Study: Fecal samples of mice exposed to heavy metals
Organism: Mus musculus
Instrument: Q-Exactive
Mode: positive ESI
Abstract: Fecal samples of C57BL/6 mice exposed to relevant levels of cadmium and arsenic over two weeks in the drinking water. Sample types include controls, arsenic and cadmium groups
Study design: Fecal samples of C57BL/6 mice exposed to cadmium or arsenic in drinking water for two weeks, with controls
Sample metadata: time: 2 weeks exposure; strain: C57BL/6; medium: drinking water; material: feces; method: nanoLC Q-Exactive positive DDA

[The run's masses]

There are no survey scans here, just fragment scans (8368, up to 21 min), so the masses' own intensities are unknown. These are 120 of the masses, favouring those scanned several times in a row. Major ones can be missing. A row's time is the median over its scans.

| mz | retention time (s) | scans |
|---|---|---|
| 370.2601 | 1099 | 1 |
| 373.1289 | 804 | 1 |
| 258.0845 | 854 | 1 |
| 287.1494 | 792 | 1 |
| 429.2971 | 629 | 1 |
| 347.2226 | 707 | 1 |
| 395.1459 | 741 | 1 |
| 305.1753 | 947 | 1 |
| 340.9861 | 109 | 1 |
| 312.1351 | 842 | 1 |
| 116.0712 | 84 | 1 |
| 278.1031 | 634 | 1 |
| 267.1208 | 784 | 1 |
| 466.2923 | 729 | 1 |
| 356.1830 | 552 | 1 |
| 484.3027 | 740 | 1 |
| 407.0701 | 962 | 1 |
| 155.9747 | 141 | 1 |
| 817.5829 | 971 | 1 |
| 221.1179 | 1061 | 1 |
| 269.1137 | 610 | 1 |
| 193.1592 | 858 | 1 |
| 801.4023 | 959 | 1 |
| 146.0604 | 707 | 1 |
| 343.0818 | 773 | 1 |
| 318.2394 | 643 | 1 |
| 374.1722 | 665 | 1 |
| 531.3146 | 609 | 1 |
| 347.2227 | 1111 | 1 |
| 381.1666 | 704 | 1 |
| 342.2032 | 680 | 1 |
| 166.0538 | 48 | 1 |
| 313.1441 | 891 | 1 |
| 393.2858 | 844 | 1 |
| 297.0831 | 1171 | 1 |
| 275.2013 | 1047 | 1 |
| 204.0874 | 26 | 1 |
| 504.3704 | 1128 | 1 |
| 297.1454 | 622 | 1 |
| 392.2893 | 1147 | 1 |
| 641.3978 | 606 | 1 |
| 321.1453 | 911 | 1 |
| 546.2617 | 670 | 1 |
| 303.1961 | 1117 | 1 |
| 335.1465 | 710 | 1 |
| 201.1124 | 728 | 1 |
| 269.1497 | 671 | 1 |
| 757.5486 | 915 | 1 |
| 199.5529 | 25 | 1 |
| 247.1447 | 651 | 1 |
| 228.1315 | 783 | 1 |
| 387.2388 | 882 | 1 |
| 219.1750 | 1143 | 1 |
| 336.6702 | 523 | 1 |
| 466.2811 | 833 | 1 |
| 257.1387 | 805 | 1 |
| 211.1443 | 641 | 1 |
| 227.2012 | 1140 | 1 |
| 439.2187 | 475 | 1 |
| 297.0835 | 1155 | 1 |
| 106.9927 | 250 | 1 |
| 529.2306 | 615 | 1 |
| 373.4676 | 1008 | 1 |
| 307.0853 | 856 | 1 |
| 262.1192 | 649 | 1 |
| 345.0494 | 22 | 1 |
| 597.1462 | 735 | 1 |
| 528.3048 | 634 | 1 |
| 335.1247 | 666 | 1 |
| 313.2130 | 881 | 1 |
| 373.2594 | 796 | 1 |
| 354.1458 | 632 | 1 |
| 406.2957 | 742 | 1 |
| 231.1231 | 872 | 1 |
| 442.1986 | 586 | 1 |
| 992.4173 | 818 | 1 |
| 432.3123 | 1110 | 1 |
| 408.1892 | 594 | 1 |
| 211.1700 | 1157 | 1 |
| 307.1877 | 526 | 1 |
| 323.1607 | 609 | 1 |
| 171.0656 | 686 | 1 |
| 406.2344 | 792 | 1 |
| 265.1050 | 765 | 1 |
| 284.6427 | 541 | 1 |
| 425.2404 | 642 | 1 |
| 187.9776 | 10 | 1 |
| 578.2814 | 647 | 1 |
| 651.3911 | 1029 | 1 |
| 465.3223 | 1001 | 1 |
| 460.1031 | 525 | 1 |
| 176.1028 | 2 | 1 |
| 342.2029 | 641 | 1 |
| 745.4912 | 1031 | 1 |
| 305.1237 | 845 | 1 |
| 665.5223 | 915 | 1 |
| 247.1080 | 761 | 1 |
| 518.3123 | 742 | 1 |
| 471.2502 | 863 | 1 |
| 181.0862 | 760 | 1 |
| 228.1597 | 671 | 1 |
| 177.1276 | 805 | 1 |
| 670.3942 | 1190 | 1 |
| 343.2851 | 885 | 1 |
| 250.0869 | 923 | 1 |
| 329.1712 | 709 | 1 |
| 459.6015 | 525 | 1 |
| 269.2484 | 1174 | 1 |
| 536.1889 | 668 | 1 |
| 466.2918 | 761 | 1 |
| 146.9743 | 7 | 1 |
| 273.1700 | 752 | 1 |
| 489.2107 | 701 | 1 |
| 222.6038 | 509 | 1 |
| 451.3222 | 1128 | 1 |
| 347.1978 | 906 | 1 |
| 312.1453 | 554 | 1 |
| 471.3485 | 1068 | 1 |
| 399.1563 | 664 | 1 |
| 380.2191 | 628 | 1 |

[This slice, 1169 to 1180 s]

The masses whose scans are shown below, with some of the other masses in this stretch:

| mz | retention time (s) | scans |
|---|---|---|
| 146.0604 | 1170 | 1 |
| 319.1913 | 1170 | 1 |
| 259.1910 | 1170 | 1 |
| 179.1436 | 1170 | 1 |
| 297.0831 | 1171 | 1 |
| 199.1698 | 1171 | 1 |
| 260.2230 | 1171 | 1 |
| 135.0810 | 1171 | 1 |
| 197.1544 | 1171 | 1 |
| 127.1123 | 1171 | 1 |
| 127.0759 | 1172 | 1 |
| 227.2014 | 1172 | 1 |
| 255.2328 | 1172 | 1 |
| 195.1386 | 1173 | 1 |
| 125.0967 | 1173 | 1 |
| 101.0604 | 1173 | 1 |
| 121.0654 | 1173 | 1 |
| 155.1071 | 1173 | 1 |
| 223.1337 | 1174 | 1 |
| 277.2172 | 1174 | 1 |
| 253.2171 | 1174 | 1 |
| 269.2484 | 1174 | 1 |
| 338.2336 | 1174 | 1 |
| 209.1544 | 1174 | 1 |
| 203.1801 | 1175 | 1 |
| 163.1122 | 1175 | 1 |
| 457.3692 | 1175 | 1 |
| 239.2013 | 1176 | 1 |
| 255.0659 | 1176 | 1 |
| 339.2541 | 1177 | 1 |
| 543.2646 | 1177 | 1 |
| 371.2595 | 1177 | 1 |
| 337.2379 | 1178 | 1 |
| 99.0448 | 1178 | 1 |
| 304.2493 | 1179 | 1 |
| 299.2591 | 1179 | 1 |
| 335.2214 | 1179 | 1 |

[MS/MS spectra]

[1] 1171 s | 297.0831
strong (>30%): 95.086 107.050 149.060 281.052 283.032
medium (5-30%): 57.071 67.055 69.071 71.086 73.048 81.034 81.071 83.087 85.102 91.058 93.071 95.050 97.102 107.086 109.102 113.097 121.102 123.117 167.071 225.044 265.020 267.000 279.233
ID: Reads as metal adduct ion. A better scan would help confirm this.

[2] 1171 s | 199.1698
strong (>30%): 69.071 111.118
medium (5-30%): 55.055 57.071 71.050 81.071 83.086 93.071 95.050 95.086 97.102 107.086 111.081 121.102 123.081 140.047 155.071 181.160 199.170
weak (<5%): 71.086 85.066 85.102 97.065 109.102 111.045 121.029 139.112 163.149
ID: Ion formula C12H23O2+; adduct and structure open.
Peaks: 55.055 C4H7+ | 57.071 C4H9+ | 69.071 C5H9+ | 71.050 C4H7O+ | 81.071 C6H9+ | 83.086 C6H11+ | 93.071 C7H9+ | 95.050 C6H7O+ | 95.086 C7H11+ | 97.102 C7H13+ | 107.086 C8H11+ | 111.081 C7H11O+ (loss of C5H12O) | 111.118 C8H15+ (loss of C4H8O2) | 121.102 C9H13+ | 181.160 C12H21O+ (loss of H2O) | 199.170 C12H23O2+ precursor

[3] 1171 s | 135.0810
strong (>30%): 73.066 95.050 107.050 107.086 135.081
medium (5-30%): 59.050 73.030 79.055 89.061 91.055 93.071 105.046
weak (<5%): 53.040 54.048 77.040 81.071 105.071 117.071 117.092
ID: Ion formula C9H11O+; adduct and structure open.
Peaks: 59.050 C3H7O+ (loss of C6H4) | 77.040 C6H5+ (loss of C3H6O) | 79.055 C6H7+ (loss of C3H4O) | 91.055 C7H7+ (loss of C2H4O) | 93.071 C7H9+ (loss of C2H2O) | 95.050 C6H7O+ (loss of C3H4) | 107.050 C7H7O+ (loss of C2H4) | 107.086 C8H11+ (loss of CO) | 135.081 C9H11O+ precursor

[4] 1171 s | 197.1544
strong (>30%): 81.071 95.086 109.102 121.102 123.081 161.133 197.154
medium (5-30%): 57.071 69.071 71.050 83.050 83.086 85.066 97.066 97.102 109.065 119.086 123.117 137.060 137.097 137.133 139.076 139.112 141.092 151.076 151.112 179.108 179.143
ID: Ion formula C12H21O2+; adduct and structure open.
Peaks: 57.071 C4H9+ | 69.071 C5H9+ | 71.050 C4H7O+ | 81.071 C6H9+ | 83.050 C5H7O+ | 83.086 C6H11+ | 85.066 C5H9O+ | 95.086 C7H11+ | 97.066 C6H9O+ | 97.102 C7H13+ | 109.065 C7H9O+ (loss of C5H12O) | 109.102 C8H13+ (loss of C4H8O2) | 119.086 C9H11+ | 121.102 C9H13+ (loss of C3H8O2) | 123.081 C8H11O+ (loss of C4H10O) | 123.117 C9H15+ (loss of C3H6O2) | 137.097 C9H13O+ (loss of C3H8O) | 137.133 C10H17+ (loss of C2H4O2) | 139.076 C8H11O2+ (loss of C4H10) | 139.112 C9H15O+ (loss of C3H6O) | 141.092 C8H13O2+ (loss of C4H8) | 151.112 C10H15O+ (loss of C2H6O) | 161.133 C12H17+ (loss of 2 H2O) | 179.143 C12H19O+ (loss of H2O) | 197.154 C12H21O2+ precursor

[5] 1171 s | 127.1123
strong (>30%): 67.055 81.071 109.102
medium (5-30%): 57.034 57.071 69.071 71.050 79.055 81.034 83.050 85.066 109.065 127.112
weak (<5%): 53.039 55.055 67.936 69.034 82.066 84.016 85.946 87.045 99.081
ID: Ion formula C8H15O+; adduct and structure open.
Peaks: 55.055 C4H7+ (loss of C4H8O) | 57.034 C3H5O+ (loss of C5H10) | 57.071 C4H9+ (loss of C4H6O) | 67.055 C5H7+ (loss of C3H8O) | 69.034 C4H5O+ (loss of C4H10) | 69.071 C5H9+ (loss of C3H6O) | 71.050 C4H7O+ (loss of C4H8) | 79.055 C6H7+ | 81.071 C6H9+ (loss of C2H6O) | 83.050 C5H7O+ (loss of C3H8) | 85.066 C5H9O+ (loss of C3H6) | 109.102 C8H13+ (loss of H2O) | 127.112 C8H15O+ precursor

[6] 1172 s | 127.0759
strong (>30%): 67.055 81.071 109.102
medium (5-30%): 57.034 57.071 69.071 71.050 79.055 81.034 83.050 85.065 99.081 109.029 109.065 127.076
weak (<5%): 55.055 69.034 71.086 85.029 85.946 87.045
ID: Likely formula C7H10O2 ([M+H]+, ion C7H11O2+).
Peaks: 57.034 C3H5O+ (loss of C4H6O) | 57.071 C4H9+ (loss of C3H2O2) | 67.055 C5H7+ (loss of C2H4O2) | 69.071 C5H9+ (loss of C2H2O2) | 71.050 C4H7O+ (loss of C3H4O) | 79.055 C6H7+ (loss of CH4O2) | 81.034 C5H5O+ (loss of C2H6O) | 81.071 C6H9+ (loss of CH2O2) | 83.050 C5H7O+ (loss of C2H4O) | 85.065 C5H9O+ (loss of C2H2O) | 99.081 C6H11O+ (loss of CO) | 109.065 C7H9O+ (loss of H2O) | 127.076 C7H11O2+ precursor

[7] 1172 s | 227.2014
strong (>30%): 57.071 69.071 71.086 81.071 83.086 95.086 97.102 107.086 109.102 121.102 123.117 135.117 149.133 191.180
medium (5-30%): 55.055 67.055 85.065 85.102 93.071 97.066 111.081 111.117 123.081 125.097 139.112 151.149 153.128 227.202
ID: Ion formula C14H27O2+; adduct and structure open.
Peaks: 55.055 C4H7+ | 57.071 C4H9+ | 67.055 C5H7+ | 69.071 C5H9+ | 71.086 C5H11+ | 81.071 C6H9+ | 83.086 C6H11+ | 85.065 C5H9O+ | 85.102 C6H13+ | 93.071 C7H9+ | 95.086 C7H11+ | 97.066 C6H9O+ | 97.102 C7H13+ | 107.086 C8H11+ | 109.102 C8H13+ | 111.081 C7H11O+ | 111.117 C8H15+ | 121.102 C9H13+ | 123.081 C8H11O+ | 123.117 C9H15+ | 125.097 C8H13O+ | 139.112 C9H15O+ (loss of C5H12O) | 149.133 C11H17+ | 151.149 C11H19+ (loss of C3H8O2) | 153.128 C10H17O+ (loss of C4H10O) | 191.180 C14H23+ (loss of 2 H2O) | 227.202 C14H27O2+ precursor

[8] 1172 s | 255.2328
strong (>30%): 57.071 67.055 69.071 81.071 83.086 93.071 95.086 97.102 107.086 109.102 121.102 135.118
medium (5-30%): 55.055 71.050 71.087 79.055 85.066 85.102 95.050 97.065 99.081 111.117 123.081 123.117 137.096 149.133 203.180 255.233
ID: Ion formula C16H31O2+; adduct and structure open.
Peaks: 55.055 C4H7+ | 57.071 C4H9+ | 67.055 C5H7+ | 69.071 C5H9+ | 71.050 C4H7O+ | 71.087 C5H11+ | 79.055 C6H7+ | 81.071 C6H9+ | 83.086 C6H11+ | 85.066 C5H9O+ | 85.102 C6H13+ | 93.071 C7H9+ | 95.050 C6H7O+ | 95.086 C7H11+ | 97.065 C6H9O+ | 97.102 C7H13+ | 99.081 C6H11O+ | 107.086 C8H11+ | 109.102 C8H13+ | 111.117 C8H15+ | 121.102 C9H13+ | 123.081 C8H11O+ | 123.117 C9H15+ | 135.118 C10H15+ | 137.096 C9H13O+ | 203.180 C15H23+ | 255.233 C16H31O2+ precursor

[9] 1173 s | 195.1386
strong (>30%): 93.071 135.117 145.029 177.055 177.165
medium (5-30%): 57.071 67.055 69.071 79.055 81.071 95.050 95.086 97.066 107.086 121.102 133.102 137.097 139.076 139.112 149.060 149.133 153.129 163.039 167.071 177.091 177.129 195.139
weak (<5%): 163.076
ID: Ion formula C12H19O2+; adduct and structure open.
Peaks: 57.071 C4H9+ | 67.055 C5H7+ | 69.071 C5H9+ | 79.055 C6H7+ | 81.071 C6H9+ | 93.071 C7H9+ | 95.050 C6H7O+ | 95.086 C7H11+ | 97.066 C6H9O+ (loss of C6H10O) | 107.086 C8H11+ (loss of C4H8O2) | 121.102 C9H13+ (loss of C3H6O2) | 133.102 C10H13+ (loss of C2H6O2) | 135.117 C10H15+ (loss of C2H4O2) | 137.097 C9H13O+ (loss of C3H6O) | 139.076 C8H11O2+ (loss of C4H8) | 139.112 C9H15O+ (loss of C3H4O) | 149.133 C11H17+ (loss of CH2O2) | 153.129 C10H17O+ (loss of C2H2O) | 177.129 C12H17O+ (loss of H2O) | 195.139 C12H19O2+ precursor

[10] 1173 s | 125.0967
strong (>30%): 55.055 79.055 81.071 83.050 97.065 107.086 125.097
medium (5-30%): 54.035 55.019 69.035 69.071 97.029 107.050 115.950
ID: Ion formula C8H13O+; adduct and structure open.
Peaks: 55.019 C3H3O+ (loss of C5H10) | 55.055 C4H7+ (loss of C4H6O) | 69.035 C4H5O+ (loss of C4H8) | 69.071 C5H9+ (loss of C3H4O) | 79.055 C6H7+ (loss of C2H6O) | 81.071 C6H9+ (loss of C2H4O) | 83.050 C5H7O+ (loss of C3H6) | 97.065 C6H9O+ (loss of C2H4) | 107.086 C8H11+ (loss of H2O) | 125.097 C8H13O+ precursor

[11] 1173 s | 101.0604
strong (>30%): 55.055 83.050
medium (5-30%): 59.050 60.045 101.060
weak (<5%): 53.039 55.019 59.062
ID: Ion formula C5H9O2+; adduct and structure open. Likely class: Lactones. May be an in-source fragment.
Peaks: 55.055 C4H7+ (loss of CH2O2) | 59.050 C3H7O+ (loss of C2H2O) | 83.050 C5H7O+ (loss of H2O) | 101.060 C5H9O2+ precursor

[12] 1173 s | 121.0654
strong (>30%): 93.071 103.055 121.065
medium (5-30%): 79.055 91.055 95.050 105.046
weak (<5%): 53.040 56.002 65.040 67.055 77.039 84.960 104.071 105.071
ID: Ion formula C8H9O+; adduct and structure open. Likely class: Benzene and substituted derivatives.
Peaks: 79.055 C6H7+ (loss of C2H2O) | 91.055 C7H7+ (loss of CH2O) | 93.071 C7H9+ (loss of CO) | 95.050 C6H7O+ (loss of C2H2) | 103.055 C8H7+ (loss of H2O) | 121.065 C8H9O+ precursor

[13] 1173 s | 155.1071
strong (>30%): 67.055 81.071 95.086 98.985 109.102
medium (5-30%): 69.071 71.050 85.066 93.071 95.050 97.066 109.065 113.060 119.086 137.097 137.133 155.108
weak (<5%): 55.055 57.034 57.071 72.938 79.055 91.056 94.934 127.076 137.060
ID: Likely formula C9H14O2 ([M+H]+, ion C9H15O2+).
Peaks: 55.055 C4H7+ | 67.055 C5H7+ (loss of C4H8O2) | 69.071 C5H9+ (loss of C4H6O2) | 71.050 C4H7O+ (loss of C5H8O) | 81.071 C6H9+ (loss of C3H6O2) | 85.066 C5H9O+ (loss of C4H6O) | 93.071 C7H9+ (loss of C2H6O2) | 95.050 C6H7O+ (loss of C3H8O) | 95.086 C7H11+ (loss of C2H4O2) | 97.066 C6H9O+ (loss of C3H6O) | 109.065 C7H9O+ (loss of C2H6O) | 109.102 C8H13+ (loss of CH2O2) | 113.060 C6H9O2+ (loss of C3H6) | 119.086 C9H11+ (loss of 2 H2O) | 137.097 C9H13O+ (loss of H2O) | 155.108 C9H15O2+ precursor

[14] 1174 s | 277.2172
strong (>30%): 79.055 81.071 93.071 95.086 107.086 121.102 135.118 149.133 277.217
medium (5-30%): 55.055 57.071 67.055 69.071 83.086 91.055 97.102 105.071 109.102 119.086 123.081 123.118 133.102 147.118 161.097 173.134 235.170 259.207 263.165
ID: Ion formula C18H29O2+; adduct and structure open.
Peaks: 55.055 C4H7+ | 57.071 C4H9+ | 67.055 C5H7+ | 69.071 C5H9+ | 79.055 C6H7+ | 81.071 C6H9+ | 83.086 C6H11+ | 91.055 C7H7+ | 93.071 C7H9+ | 95.086 C7H11+ | 97.102 C7H13+ | 105.071 C8H9+ | 107.086 C8H11+ | 109.102 C8H13+ | 119.086 C9H11+ | 121.102 C9H13+ | 123.081 C8H11O+ | 123.118 C9H15+ | 133.102 C10H13+ | 135.118 C10H15+ | 147.118 C11H15+ | 149.133 C11H17+ | 161.097 C11H13O+ | 173.134 C13H17+ | 235.170 C15H23O2+ (loss of C3H6) | 259.207 C18H27O+ (loss of H2O) | 277.217 C18H29O2+ precursor

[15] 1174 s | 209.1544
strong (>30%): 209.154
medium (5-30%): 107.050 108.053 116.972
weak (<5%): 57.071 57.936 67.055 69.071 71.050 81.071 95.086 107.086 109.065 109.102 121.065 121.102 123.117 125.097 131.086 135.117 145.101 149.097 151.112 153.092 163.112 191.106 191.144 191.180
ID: Ion formula C13H21O2+; adduct and structure open.
Peaks: 57.071 C4H9+ | 67.055 C5H7+ | 69.071 C5H9+ | 71.050 C4H7O+ | 81.071 C6H9+ | 95.086 C7H11+ | 107.050 C7H7O+ | 107.086 C8H11+ | 109.065 C7H9O+ | 109.102 C8H13+ | 121.065 C8H9O+ (loss of C5H12O) | 121.102 C9H13+ (loss of C4H8O2) | 123.117 C9H15+ (loss of C4H6O2) | 125.097 C8H13O+ (loss of C5H8O) | 131.086 C10H11+ | 135.117 C10H15+ (loss of C3H6O2) | 145.101 C11H13+ | 149.097 C10H13O+ (loss of C3H8O) | 151.112 C10H15O+ (loss of C3H6O) | 153.092 C9H13O2+ (loss of C4H8) | 163.112 C11H15O+ (loss of C2H6O) | 191.144 C13H19O+ (loss of H2O) | 209.154 C13H21O2+ precursor

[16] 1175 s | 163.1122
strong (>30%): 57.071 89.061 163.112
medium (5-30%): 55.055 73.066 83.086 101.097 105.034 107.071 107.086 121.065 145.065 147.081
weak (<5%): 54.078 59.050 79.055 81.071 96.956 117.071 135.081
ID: Ion formula C11H15O+; adduct and structure open. May be an in-source fragment.
Peaks: 55.055 C4H7+ | 57.071 C4H9+ | 59.050 C3H7O+ | 73.066 C4H9O+ (loss of C7H6) | 81.071 C6H9+ (loss of C5H6O) | 83.086 C6H11+ (loss of C5H4O) | 105.034 C7H5O+ (loss of C4H10) | 107.086 C8H11+ (loss of C3H4O) | 121.065 C8H9O+ (loss of C3H6) | 135.081 C9H11O+ (loss of C2H4) | 147.081 C10H11O+ (loss of CH4) | 163.112 C11H15O+ precursor

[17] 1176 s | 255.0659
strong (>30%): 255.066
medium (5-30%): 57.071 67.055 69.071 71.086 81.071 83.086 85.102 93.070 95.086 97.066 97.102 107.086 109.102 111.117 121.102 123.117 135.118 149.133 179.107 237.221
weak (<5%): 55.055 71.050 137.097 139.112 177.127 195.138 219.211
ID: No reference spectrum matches. Formula: undetermined. Small ions: 97.066 C6H9O+, 83.086 C6H11+, 81.071 C6H9+, 71.086 C5H11+, 71.050 C4H7O+, 69.071 C5H9+, 67.055 C5H7+, 57.071 C4H9+, 55.055 C4H7+.

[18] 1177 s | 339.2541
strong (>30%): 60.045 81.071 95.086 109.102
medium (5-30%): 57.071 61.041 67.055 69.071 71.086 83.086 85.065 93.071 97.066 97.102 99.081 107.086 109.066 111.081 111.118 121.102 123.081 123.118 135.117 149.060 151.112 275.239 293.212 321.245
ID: Likely formula C20H34O4 ([M+H]+, ion C20H35O4+).
Peaks: 57.071 C4H9+ | 67.055 C5H7+ | 69.071 C5H9+ | 71.086 C5H11+ | 81.071 C6H9+ | 83.086 C6H11+ | 85.065 C5H9O+ | 93.071 C7H9+ | 95.086 C7H11+ | 97.066 C6H9O+ | 97.102 C7H13+ | 99.081 C6H11O+ | 107.086 C8H11+ | 109.066 C7H9O+ | 109.102 C8H13+ | 111.081 C7H11O+ | 111.118 C8H15+ | 121.102 C9H13+ | 123.081 C8H11O+ | 123.118 C9H15+ | 135.117 C10H15+ | 149.060 C9H9O2+ | 151.112 C10H15O+ | 275.239 C19H31O+ (loss of CH2O2 + H2O) | 293.212 C18H29O3+ (loss of C2H6O) | 321.245 C20H33O3+ (loss of H2O)

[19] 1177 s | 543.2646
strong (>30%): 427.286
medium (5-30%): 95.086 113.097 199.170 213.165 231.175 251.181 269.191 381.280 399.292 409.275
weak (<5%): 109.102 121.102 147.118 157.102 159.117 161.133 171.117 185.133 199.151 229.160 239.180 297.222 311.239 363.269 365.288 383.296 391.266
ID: Best ion formula, uncertain: C27H43O9S+. Another ion of the same compound would help confirm this.

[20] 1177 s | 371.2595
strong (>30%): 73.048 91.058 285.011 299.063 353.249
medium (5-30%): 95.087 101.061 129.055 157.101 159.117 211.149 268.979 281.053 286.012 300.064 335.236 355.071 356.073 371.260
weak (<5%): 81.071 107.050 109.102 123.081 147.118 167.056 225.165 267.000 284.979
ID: Reads as siloxane background ion.

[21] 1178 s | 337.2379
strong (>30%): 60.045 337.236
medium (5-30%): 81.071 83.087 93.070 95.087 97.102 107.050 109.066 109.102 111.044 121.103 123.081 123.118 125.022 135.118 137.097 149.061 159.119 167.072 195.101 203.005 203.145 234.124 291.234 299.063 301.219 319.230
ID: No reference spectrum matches. Formula: undetermined. Mass differences fit CH2O2 to 291.234. Small ions: 167.072 C9H11O3+, 137.097 C9H13O+, 135.118 C10H15+, 123.118 C9H15+, 123.081 C8H11O+, 121.103 C9H13+, 109.102 C8H13+, 109.066 C7H9O+, 107.050 C7H7O+, 97.102 C7H13+, 95.087 C7H11+, 93.070 C7H9+, 83.087 C6H11+, 81.071 C6H9+, 60.045 C2H6NO+.

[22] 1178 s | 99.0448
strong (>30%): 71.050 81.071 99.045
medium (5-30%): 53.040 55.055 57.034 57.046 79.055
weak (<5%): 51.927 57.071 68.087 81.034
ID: Likely formula C5H6O2 ([M+H]+, ion C5H7O2+).

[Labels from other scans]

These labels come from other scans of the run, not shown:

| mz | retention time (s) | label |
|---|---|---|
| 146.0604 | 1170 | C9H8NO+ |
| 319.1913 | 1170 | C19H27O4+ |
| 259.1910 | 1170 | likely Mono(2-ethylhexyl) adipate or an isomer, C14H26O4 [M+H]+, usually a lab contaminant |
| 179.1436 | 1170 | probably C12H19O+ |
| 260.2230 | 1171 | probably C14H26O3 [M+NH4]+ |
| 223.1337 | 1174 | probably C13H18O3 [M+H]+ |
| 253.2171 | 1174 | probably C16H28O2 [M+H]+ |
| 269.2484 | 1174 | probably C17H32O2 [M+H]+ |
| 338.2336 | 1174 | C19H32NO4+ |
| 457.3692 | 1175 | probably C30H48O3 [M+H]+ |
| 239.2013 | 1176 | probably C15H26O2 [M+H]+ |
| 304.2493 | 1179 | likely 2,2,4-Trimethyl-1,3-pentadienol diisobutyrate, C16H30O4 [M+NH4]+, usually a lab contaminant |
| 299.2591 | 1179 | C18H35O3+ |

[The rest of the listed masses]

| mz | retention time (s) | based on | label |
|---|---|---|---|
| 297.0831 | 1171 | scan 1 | probably a metal adduct ion |
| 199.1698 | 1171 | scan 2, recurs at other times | C12H23O2+ (perhaps background, or a peak's tail) |
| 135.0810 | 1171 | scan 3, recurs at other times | C9H11O+ (perhaps background, or a peak's tail) |
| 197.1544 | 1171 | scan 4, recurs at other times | C12H21O2+ (perhaps background, or a peak's tail) |
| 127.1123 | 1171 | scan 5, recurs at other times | C8H15O+ (perhaps background, or a peak's tail) |
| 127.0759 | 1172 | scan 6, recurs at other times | probably C7H10O2 [M+H]+ (perhaps background, or a peak's tail) |
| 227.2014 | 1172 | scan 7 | C14H27O2+ |
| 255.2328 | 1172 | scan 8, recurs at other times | C16H31O2+ (perhaps background, or a peak's tail) |
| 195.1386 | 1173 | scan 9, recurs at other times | C12H19O2+ (perhaps background, or a peak's tail) |
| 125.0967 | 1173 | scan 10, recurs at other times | C8H13O+ (perhaps background, or a peak's tail) |
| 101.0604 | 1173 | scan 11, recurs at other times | C5H9O2+ (perhaps background, or a peak's tail) |
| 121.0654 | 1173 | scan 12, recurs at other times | C8H9O+ (perhaps background, or a peak's tail) |
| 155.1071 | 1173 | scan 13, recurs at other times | probably C9H14O2 [M+H]+ (perhaps background, or a peak's tail) |
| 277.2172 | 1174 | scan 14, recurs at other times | C18H29O2+ (perhaps background, or a peak's tail) |
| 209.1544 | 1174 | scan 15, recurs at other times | C13H21O2+ (perhaps background, or a peak's tail) |
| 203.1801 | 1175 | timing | probably [M+H-2H2O]+ of the molecule that gives 239.2013 (C15H26O2) |
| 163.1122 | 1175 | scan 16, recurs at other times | C11H15O+ (perhaps background, or a peak's tail) |
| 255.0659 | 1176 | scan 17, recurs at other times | unassigned (perhaps background, or a peak's tail) |
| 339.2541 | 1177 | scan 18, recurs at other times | probably C20H34O4 [M+H]+ (perhaps background, or a peak's tail) |
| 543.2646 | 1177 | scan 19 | tentatively C27H43O9S+ |
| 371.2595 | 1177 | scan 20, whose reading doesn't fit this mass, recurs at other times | unassigned (perhaps background, or a peak's tail) |
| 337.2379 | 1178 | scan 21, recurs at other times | unassigned (perhaps background, or a peak's tail) |
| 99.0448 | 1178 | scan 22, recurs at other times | probably C5H6O2 [M+H]+ (perhaps background, or a peak's tail) |
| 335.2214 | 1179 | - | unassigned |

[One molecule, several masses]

- At 1176 s, 2 masses probably come from one molecule, C15H26O2: 239.2013 [M+H]+ and 203.1801 [M+H-2H2O]+.